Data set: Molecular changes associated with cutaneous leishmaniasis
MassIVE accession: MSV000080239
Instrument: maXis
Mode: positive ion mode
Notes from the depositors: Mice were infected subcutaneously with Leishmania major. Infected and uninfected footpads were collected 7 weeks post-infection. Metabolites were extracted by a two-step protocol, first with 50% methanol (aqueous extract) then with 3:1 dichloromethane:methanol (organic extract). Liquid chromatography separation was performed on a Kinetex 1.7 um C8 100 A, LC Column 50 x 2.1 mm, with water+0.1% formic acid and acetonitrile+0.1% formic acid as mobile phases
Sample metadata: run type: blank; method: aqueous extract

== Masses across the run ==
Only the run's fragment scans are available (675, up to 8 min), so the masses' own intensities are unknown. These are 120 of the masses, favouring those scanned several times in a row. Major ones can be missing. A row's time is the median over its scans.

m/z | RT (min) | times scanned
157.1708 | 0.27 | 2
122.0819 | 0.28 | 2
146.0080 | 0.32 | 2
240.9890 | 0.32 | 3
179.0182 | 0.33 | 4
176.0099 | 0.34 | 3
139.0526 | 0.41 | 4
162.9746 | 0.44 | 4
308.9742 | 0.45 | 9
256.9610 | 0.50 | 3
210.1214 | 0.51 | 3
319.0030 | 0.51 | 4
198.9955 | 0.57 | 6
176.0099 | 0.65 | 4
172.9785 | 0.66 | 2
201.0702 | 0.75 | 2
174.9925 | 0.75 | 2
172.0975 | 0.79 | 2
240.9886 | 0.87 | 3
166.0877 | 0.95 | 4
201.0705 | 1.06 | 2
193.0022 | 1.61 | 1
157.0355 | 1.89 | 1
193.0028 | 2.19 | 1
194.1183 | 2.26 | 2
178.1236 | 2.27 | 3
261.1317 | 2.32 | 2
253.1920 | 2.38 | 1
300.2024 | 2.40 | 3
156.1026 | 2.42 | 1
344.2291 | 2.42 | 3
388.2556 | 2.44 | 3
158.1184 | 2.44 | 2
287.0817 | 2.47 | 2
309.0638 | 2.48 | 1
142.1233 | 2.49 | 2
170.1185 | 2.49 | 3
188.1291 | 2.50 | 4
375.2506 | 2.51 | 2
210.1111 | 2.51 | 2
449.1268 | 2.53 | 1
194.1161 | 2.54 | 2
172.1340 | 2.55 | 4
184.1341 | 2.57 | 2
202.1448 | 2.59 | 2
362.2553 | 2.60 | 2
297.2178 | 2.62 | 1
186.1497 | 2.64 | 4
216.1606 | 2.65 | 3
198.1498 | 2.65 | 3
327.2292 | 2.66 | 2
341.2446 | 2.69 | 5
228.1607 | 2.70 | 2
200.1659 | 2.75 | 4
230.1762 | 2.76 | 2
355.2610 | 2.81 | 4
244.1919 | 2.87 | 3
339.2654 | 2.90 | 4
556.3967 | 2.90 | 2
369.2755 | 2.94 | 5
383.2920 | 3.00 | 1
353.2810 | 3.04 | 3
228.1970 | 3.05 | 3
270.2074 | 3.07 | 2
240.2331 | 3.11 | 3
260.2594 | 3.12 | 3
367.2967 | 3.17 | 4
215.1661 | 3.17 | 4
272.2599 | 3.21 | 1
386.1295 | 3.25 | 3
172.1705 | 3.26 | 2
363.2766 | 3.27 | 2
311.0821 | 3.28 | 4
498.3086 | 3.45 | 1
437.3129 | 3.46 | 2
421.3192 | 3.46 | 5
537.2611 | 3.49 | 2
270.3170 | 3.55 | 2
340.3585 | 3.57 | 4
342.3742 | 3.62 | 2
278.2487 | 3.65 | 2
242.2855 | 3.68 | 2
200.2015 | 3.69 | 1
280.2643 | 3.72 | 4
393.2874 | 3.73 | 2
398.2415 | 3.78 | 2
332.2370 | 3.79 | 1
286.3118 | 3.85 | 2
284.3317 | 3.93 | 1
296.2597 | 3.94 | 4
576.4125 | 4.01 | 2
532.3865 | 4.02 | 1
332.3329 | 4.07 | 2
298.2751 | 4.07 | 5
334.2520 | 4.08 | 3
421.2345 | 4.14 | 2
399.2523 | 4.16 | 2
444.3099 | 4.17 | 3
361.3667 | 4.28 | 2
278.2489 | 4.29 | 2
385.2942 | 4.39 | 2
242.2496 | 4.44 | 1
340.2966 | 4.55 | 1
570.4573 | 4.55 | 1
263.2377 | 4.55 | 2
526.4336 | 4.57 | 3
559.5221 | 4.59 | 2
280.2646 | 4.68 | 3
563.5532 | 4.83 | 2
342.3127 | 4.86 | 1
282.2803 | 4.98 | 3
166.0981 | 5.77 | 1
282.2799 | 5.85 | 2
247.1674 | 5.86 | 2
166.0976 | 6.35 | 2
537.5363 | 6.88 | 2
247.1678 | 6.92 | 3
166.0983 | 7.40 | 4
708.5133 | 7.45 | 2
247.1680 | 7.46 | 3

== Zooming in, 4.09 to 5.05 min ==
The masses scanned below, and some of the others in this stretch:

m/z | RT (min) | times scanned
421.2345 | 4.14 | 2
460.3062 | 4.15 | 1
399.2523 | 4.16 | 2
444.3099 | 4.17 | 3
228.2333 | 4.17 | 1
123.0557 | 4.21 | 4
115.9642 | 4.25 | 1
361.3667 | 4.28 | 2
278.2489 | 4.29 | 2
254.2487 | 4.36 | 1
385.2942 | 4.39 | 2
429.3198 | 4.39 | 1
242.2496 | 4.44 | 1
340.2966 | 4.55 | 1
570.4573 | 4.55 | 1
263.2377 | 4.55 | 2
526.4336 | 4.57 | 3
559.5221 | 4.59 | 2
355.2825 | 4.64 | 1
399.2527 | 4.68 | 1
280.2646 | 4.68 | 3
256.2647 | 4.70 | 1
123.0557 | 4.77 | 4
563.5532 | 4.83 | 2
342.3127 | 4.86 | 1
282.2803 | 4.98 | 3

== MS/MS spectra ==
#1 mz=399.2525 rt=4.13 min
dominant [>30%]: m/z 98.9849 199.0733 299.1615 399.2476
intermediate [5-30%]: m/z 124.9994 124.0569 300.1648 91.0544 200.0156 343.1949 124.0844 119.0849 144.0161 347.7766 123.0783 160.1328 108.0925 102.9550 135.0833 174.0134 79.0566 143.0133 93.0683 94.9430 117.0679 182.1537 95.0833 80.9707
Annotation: [M+H]+ of C18H39O7P; best candidate, uncertain: Tri(butoxyethyl)phosphate, CCCCOCCOP(=O)(OCCOCCCC)OCCOCCCC.
Structure candidates for C18H39O7P [M+H]+, most likely first:
0.69 Tri(butoxyethyl)phosphate, CCCCOCCOP(=O)(OCCOCCCC)OCCOCCCC
0.11 tris[1-(2-methylpropoxy)ethyl] phosphate, CC(C)COC(C)OP(=O)(OC(C)OCC(C)C)OC(C)OCC(C)C
0.20 not listed
Assigned peaks:
399.2476 C18H40O7P+ precursor
299.1615 C12H28O6P+ loss of C6H12O
199.0733 C6H16O5P+
124.9994 C2H6O4P+
119.0849 C9H11+
98.9849 H4O4P+
93.0683 C7H9+
91.0544 C7H7+

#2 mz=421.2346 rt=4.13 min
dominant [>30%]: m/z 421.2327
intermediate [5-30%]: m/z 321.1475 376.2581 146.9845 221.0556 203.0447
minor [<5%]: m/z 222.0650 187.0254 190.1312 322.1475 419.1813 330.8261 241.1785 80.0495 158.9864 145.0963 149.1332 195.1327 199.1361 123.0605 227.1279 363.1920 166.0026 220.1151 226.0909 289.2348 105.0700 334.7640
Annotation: Elutes with scan 1, and together they fit one molecule, C18H39O7P, as [M+H]+ there and [M+Na]+ here. [M+Na]+ of C18H39O7P; best candidate, uncertain: Tri(butoxyethyl)phosphate, CCCCOCCOP(=O)(OCCOCCCC)OCCOCCCC.
Structure candidates for C18H39O7P [M+Na]+, most likely first:
0.68 Tri(butoxyethyl)phosphate, CCCCOCCOP(=O)(OCCOCCCC)OCCOCCCC
0.32 not listed
Assigned peaks:
421.2327 C18H39NaO7P+ precursor
321.1475 C12H27NaO6P+ loss of C6H12O
289.2348 C16H33O4+ loss of C2H6NaO3P
203.0447 C6H13NaO4P+
149.1332 C11H17+
146.9845 C4H4O4P+
105.0700 C8H9+

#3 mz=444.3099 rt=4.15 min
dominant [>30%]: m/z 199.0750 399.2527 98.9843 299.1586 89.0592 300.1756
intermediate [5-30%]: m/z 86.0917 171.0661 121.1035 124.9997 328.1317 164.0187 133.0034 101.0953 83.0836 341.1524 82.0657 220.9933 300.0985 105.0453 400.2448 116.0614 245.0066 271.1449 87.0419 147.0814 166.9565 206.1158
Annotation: Precursor loses C2H7N to 399.2527. Fragments with one fitting formula: 89.0592 C4H9O2+. Often a marker: 89.0592 (polyethylene glycol unit); isomers are possible.

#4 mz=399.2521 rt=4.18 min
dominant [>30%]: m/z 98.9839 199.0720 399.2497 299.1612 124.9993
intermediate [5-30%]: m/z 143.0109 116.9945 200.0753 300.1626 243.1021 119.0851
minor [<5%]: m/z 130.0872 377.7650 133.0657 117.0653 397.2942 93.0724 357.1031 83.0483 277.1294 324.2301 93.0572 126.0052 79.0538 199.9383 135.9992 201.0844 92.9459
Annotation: [M+H]+ of C18H39O7P; best candidate, uncertain: Tri(butoxyethyl)phosphate, CCCCOCCOP(=O)(OCCOCCCC)OCCOCCCC.
Structure candidates for C18H39O7P [M+H]+, most likely first:
0.63 Tri(butoxyethyl)phosphate, CCCCOCCOP(=O)(OCCOCCCC)OCCOCCCC
0.13 tris[1-(2-methylpropoxy)ethyl] phosphate, CC(C)COC(C)OP(=O)(OC(C)OCC(C)C)OC(C)OCC(C)C
0.24 not listed
Assigned peaks:
399.2497 C18H40O7P+ precursor
299.1612 C12H28O6P+ loss of C6H12O
243.1021 C8H20O6P+ loss of C10H20O
199.0720 C6H16O5P+
143.0109 C2H8O5P+
133.0657 C9H9O+
124.9993 C2H6O4P+
119.0851 C9H11+
98.9839 H4O4P+

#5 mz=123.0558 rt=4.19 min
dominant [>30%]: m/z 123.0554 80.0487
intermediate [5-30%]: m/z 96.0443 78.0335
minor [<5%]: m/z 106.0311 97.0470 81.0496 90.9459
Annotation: Likely Nicotinamide, NC(=O)c1cccnc1 (C6H6N2O, [M+H]+).
Structure candidates for C6H6N2O [M+H]+, most likely first:
0.90 Nicotinamide, NC(=O)c1cccnc1
0.10 not listed
Assigned peaks:
123.0554 C6H7N2O+ precursor
96.0443 C5H6NO+ loss of HCN
80.0487 C5H6N+ loss of HNCO
78.0335 C5H4N+ loss of CH3NO

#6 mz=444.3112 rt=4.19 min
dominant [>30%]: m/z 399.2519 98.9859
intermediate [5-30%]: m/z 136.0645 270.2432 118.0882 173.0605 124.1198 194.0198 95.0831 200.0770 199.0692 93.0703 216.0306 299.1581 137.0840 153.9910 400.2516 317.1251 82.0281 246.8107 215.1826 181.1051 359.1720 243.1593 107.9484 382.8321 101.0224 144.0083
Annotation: Precursor loses C2H7N to 399.2519. Fragments with one fitting formula: 118.0882 C5H12NO2+.

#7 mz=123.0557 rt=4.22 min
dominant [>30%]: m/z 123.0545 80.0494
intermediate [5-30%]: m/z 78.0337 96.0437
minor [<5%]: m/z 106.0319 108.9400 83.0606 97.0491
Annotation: Likely Nicotinamide, NC(=O)c1cccnc1 (C6H6N2O, [M+H]+).
Structure candidates for C6H6N2O [M+H]+, most likely first:
0.90 Nicotinamide, NC(=O)c1cccnc1
0.10 not listed
Assigned peaks:
123.0545 C6H7N2O+ precursor
96.0437 C5H6NO+ loss of HCN
80.0494 C5H6N+ loss of HNCO
78.0337 C5H4N+ loss of CH3NO

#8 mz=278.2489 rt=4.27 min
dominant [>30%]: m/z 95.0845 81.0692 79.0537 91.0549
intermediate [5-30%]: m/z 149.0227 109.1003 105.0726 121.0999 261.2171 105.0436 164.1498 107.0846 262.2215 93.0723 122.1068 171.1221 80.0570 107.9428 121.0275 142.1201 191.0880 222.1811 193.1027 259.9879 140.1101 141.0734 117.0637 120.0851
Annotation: Tentative composition C18H32NO+.
Assigned peaks:
121.0999 C9H13+ loss of C9H19NO
109.1003 C8H13+ loss of C10H19NO
107.0846 C8H11+ loss of C10H21NO
95.0845 C7H11+ loss of C11H21NO
91.0549 C7H7+ loss of C11H25NO
81.0692 C6H9+ loss of C12H23NO
79.0537 C6H7+ loss of C12H25NO

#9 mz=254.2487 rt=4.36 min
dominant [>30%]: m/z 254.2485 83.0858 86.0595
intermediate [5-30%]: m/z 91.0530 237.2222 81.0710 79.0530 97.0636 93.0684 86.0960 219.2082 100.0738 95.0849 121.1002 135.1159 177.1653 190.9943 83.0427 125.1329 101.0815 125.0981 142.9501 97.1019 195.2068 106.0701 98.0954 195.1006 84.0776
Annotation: Tentative composition C16H32NO+.
Assigned peaks:
254.2485 C16H32NO+ precursor
237.2222 C16H29O+ loss of NH3
177.1653 C13H21+
135.1159 C10H15+
125.1329 C9H17+ loss of C7H15NO
125.0981 C8H13O+ loss of C8H19N
121.1002 C9H13+
98.0954 C6H12N+ loss of C10H20O
97.1019 C7H13+ loss of C9H19NO
97.0636 C6H9O+ loss of C10H23N
95.0849 C7H11+ loss of C9H21NO
93.0684 C7H9+
91.0530 C7H7+
86.0960 C5H12N+ loss of C11H20O
86.0595 C4H8NO+ loss of C12H24
83.0858 C6H11+ loss of C10H21NO
81.0710 C6H9+ loss of C10H23NO
79.0530 C6H7+

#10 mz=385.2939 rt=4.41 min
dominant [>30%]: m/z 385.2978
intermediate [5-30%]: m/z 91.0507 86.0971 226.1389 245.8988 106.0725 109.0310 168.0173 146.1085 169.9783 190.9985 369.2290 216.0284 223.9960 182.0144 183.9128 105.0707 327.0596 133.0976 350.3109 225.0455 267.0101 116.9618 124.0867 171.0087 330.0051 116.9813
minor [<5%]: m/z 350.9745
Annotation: Fragments with one fitting formula: 86.0971 C5H12N+. Often a marker: 86.0971 (leucine or isoleucine immonium); isomers are possible.

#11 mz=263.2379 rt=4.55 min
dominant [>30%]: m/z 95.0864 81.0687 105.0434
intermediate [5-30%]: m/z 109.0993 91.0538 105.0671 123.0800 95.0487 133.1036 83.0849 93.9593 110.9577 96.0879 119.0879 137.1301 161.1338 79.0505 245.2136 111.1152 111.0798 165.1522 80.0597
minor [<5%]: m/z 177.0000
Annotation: Tentative composition C18H31O+.
Assigned peaks:
161.1338 C12H17+ loss of C6H14O
123.0800 C8H11O+ loss of C10H20
111.1152 C8H15+ loss of C10H16O
111.0798 C7H11O+ loss of C11H20
95.0864 C7H11+ loss of C11H20O
95.0487 C6H7O+ loss of C12H24
91.0538 C7H7+ loss of C11H24O
83.0849 C6H11+ loss of C12H20O
81.0687 C6H9+ loss of C12H22O

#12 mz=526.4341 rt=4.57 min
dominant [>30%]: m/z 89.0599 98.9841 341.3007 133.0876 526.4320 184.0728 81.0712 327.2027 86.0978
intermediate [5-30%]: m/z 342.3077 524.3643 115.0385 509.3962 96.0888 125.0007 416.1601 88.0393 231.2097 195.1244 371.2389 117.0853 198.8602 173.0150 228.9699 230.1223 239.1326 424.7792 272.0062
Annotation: Fragments with one fitting formula: 89.0599 C4H9O2+, 88.0393 C3H6NO2+, 86.0978 C5H12N+, 81.0712 C6H9+. Often a marker: 89.0599 (polyethylene glycol unit); isomers are possible.

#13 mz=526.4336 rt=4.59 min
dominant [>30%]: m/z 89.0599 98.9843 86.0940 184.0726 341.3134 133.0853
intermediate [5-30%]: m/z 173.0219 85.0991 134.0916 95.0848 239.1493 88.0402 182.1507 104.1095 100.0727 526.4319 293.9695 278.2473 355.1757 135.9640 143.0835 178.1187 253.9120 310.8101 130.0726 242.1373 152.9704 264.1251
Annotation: Fragments with one fitting formula: 89.0599 C4H9O2+, 88.0402 C3H6NO2+. Often a marker: 89.0599 (polyethylene glycol unit); isomers are possible.

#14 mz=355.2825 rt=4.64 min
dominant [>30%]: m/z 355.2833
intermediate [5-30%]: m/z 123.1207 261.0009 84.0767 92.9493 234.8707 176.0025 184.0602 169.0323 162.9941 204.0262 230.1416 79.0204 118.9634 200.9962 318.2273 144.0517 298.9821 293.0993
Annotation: Tentative composition C21H39O4+. This scan alone may not settle the call. Much of the strong signal is not assigned to this ion.

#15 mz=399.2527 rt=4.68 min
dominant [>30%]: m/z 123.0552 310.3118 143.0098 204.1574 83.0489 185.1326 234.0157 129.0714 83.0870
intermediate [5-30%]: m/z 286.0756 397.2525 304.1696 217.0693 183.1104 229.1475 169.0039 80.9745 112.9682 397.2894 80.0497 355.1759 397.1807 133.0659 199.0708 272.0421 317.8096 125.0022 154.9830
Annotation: Tentative composition C23H36NaO4+. This ion alone may not settle the call.

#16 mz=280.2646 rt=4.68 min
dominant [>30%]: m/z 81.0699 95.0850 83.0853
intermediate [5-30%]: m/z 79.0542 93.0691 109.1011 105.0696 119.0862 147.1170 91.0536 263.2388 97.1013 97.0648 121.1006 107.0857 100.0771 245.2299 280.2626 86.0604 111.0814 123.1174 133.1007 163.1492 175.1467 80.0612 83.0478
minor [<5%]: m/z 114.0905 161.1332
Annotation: The ion is C18H34NO+.
Assigned peaks:
280.2626 C18H34NO+ precursor
263.2388 C18H31O+ loss of NH3
163.1492 C12H19+ loss of C6H15NO
147.1170 C11H15+
133.1007 C10H13+
123.1174 C9H15+ loss of C9H19NO
121.1006 C9H13+ loss of C9H21NO
119.0862 C9H11+
114.0905 C6H12NO+ loss of C12H22
111.0814 C7H11O+ loss of C11H23N
109.1011 C8H13+ loss of C10H21NO
107.0857 C8H11+ loss of C10H23NO
105.0696 C8H9+
100.0771 C5H10NO+ loss of C13H24
97.1013 C7H13+ loss of C11H21NO
97.0648 C6H9O+ loss of C12H25N
95.0850 C7H11+ loss of C11H23NO
93.0691 C7H9+ loss of C11H25NO
91.0536 C7H7+
86.0604 C4H8NO+ loss of C14H26
83.0853 C6H11+ loss of C12H23NO
83.0478 C5H7O+ loss of C13H27N
81.0699 C6H9+ loss of C12H25NO
79.0542 C6H7+

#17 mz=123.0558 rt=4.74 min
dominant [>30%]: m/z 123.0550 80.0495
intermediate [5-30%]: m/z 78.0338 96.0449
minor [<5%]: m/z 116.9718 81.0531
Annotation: Likely Nicotinamide, NC(=O)c1cccnc1 (C6H6N2O, [M+H]+).
Structure candidates for C6H6N2O [M+H]+, most likely first:
0.90 Nicotinamide, NC(=O)c1cccnc1
0.10 not listed
Assigned peaks:
123.0550 C6H7N2O+ precursor
96.0449 C5H6NO+ loss of HCN
80.0495 C5H6N+ loss of HNCO
78.0338 C5H4N+ loss of CH3NO

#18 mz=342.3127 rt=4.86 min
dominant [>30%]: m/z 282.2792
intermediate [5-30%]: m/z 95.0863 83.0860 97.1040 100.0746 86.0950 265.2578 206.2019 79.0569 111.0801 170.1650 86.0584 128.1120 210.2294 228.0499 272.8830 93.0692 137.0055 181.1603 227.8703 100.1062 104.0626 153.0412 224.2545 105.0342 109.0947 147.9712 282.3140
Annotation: Candidate ion formulas, none certain: C19H40N3O2+, score 0.17. Fragments with one fitting formula: 95.0863 C7H11+, 86.0950 C5H12N+, 86.0584 C4H8NO+, 83.0860 C6H11+. Often a marker: 86.0950 (leucine or isoleucine immonium); isomers are possible.

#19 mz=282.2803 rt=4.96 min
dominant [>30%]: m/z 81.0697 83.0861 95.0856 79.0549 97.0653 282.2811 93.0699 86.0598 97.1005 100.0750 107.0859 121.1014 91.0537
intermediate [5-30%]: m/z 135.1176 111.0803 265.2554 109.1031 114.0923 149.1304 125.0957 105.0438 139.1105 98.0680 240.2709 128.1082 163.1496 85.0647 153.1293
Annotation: The ion is C18H36NO+.
Assigned peaks:
282.2811 C18H36NO+ precursor
265.2554 C18H33O+ loss of NH3
240.2709 C16H34N+ loss of C2H2O
153.1293 C10H17O+ loss of C8H19N
139.1105 C9H15O+ loss of C9H21N
135.1176 C10H15+
128.1082 C7H14NO+ loss of C11H22
125.0957 C8H13O+ loss of C10H23N
121.1014 C9H13+
114.0923 C6H12NO+ loss of C12H24
111.0803 C7H11O+ loss of C11H25N
109.1031 C8H13+ loss of C10H23NO
107.0859 C8H11+
100.0750 C5H10NO+ loss of C13H26
97.1005 C7H13+ loss of C11H23NO
97.0653 C6H9O+ loss of C12H27N
95.0856 C7H11+ loss of C11H25NO
93.0699 C7H9+
91.0537 C7H7+
86.0598 C4H8NO+ loss of C14H28
85.0647 C5H9O+ loss of C13H27N
83.0861 C6H11+ loss of C12H25NO
81.0697 C6H9+
79.0549 C6H7+

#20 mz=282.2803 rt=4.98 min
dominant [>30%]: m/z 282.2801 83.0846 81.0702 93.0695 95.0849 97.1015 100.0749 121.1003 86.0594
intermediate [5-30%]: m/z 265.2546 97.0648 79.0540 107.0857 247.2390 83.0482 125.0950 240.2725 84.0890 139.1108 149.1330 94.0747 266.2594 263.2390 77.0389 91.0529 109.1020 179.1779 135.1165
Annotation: Tentatively the lipid FA 18:1 amide (C18H35NO, [M+H]+).
Assigned peaks:
282.2801 C18H36NO+ precursor
265.2546 C18H33O+ loss of NH3
179.1779 C13H23+ loss of C5H13NO
149.1330 C11H17+
139.1108 C9H15O+ loss of C9H21N
135.1165 C10H15+
125.0950 C8H13O+ loss of C10H23N
121.1003 C9H13+
109.1020 C8H13+ loss of C10H23NO
107.0857 C8H11+
100.0749 C5H10NO+ loss of C13H26
97.1015 C7H13+ loss of C11H23NO
97.0648 C6H9O+ loss of C12H27N
95.0849 C7H11+ loss of C11H25NO
93.0695 C7H9+
91.0529 C7H7+
86.0594 C4H8NO+ loss of C14H28
83.0846 C6H11+ loss of C12H25NO
83.0482 C5H7O+ loss of C13H29N
81.0702 C6H9+
79.0540 C6H7+
77.0389 C6H5+

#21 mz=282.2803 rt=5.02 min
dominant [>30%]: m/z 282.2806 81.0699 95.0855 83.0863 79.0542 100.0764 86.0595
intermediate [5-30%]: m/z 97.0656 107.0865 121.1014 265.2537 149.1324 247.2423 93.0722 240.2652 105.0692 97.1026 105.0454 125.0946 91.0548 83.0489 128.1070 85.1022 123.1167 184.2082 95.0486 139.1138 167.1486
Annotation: The ion is C18H36NO+.
Assigned peaks:
282.2806 C18H36NO+ precursor
265.2537 C18H33O+ loss of NH3
247.2423 C18H31+ loss of H2O + NH3
184.2082 C12H26N+ loss of C6H10O
149.1324 C11H17+
139.1138 C9H15O+ loss of C9H21N
128.1070 C7H14NO+ loss of C11H22
125.0946 C8H13O+ loss of C10H23N
123.1167 C9H15+ loss of C9H21NO
121.1014 C9H13+
107.0865 C8H11+
105.0692 C8H9+
100.0764 C5H10NO+ loss of C13H26
97.1026 C7H13+ loss of C11H23NO
97.0656 C6H9O+ loss of C12H27N
95.0855 C7H11+ loss of C11H25NO
95.0486 C6H7O+
91.0548 C7H7+
86.0595 C4H8NO+ loss of C14H28
85.1022 C6H13+ loss of C12H23NO
83.0863 C6H11+ loss of C12H25NO
83.0489 C5H7O+ loss of C13H29N
81.0699 C6H9+
79.0542 C6H7+

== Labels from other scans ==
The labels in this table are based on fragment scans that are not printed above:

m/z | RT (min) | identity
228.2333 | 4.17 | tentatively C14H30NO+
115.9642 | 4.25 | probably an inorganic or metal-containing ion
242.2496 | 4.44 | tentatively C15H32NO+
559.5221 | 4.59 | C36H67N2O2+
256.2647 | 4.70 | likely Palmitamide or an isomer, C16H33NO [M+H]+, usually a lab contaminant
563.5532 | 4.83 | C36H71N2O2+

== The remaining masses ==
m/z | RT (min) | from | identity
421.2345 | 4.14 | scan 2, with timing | probably [M+Na]+ of the molecule that gives 399.2523 (tentatively Tri(butoxyethyl)phosphate), usually a lab contaminant
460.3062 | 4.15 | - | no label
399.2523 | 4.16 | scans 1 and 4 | tentatively Tri(butoxyethyl)phosphate, C18H39O7P [M+H]+, usually a lab contaminant
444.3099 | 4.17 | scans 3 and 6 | no label
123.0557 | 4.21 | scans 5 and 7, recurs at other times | likely Nicotinamide, C6H6N2O [M+H]+ (perhaps background, or a peak's tail)
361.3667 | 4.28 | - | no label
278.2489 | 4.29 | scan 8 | tentatively C18H32NO+
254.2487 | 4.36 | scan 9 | tentatively C16H32NO+
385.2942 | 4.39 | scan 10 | no label
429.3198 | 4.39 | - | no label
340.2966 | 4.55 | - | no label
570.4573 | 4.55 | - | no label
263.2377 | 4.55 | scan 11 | tentatively C18H31O+
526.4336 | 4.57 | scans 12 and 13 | no label
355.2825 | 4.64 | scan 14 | tentatively C21H39O4+ (the spectrum may be mixed)
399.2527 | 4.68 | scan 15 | tentatively C23H36NaO4+
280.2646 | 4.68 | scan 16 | C18H34NO+
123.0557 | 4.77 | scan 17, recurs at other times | likely Nicotinamide, C6H6N2O [M+H]+ (perhaps background, or a peak's tail)
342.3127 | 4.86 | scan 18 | no label
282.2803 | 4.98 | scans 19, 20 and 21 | tentatively FA 18:1 amide, C18H35NO [M+H]+, usually a lab contaminant

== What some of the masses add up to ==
- At 4.16 min, 2 masses probably come from one molecule, tentatively Tri(butoxyethyl)phosphate (C18H39O7P), usually a lab contaminant: 399.2523 [M+H]+ and 421.2345 [M+Na]+.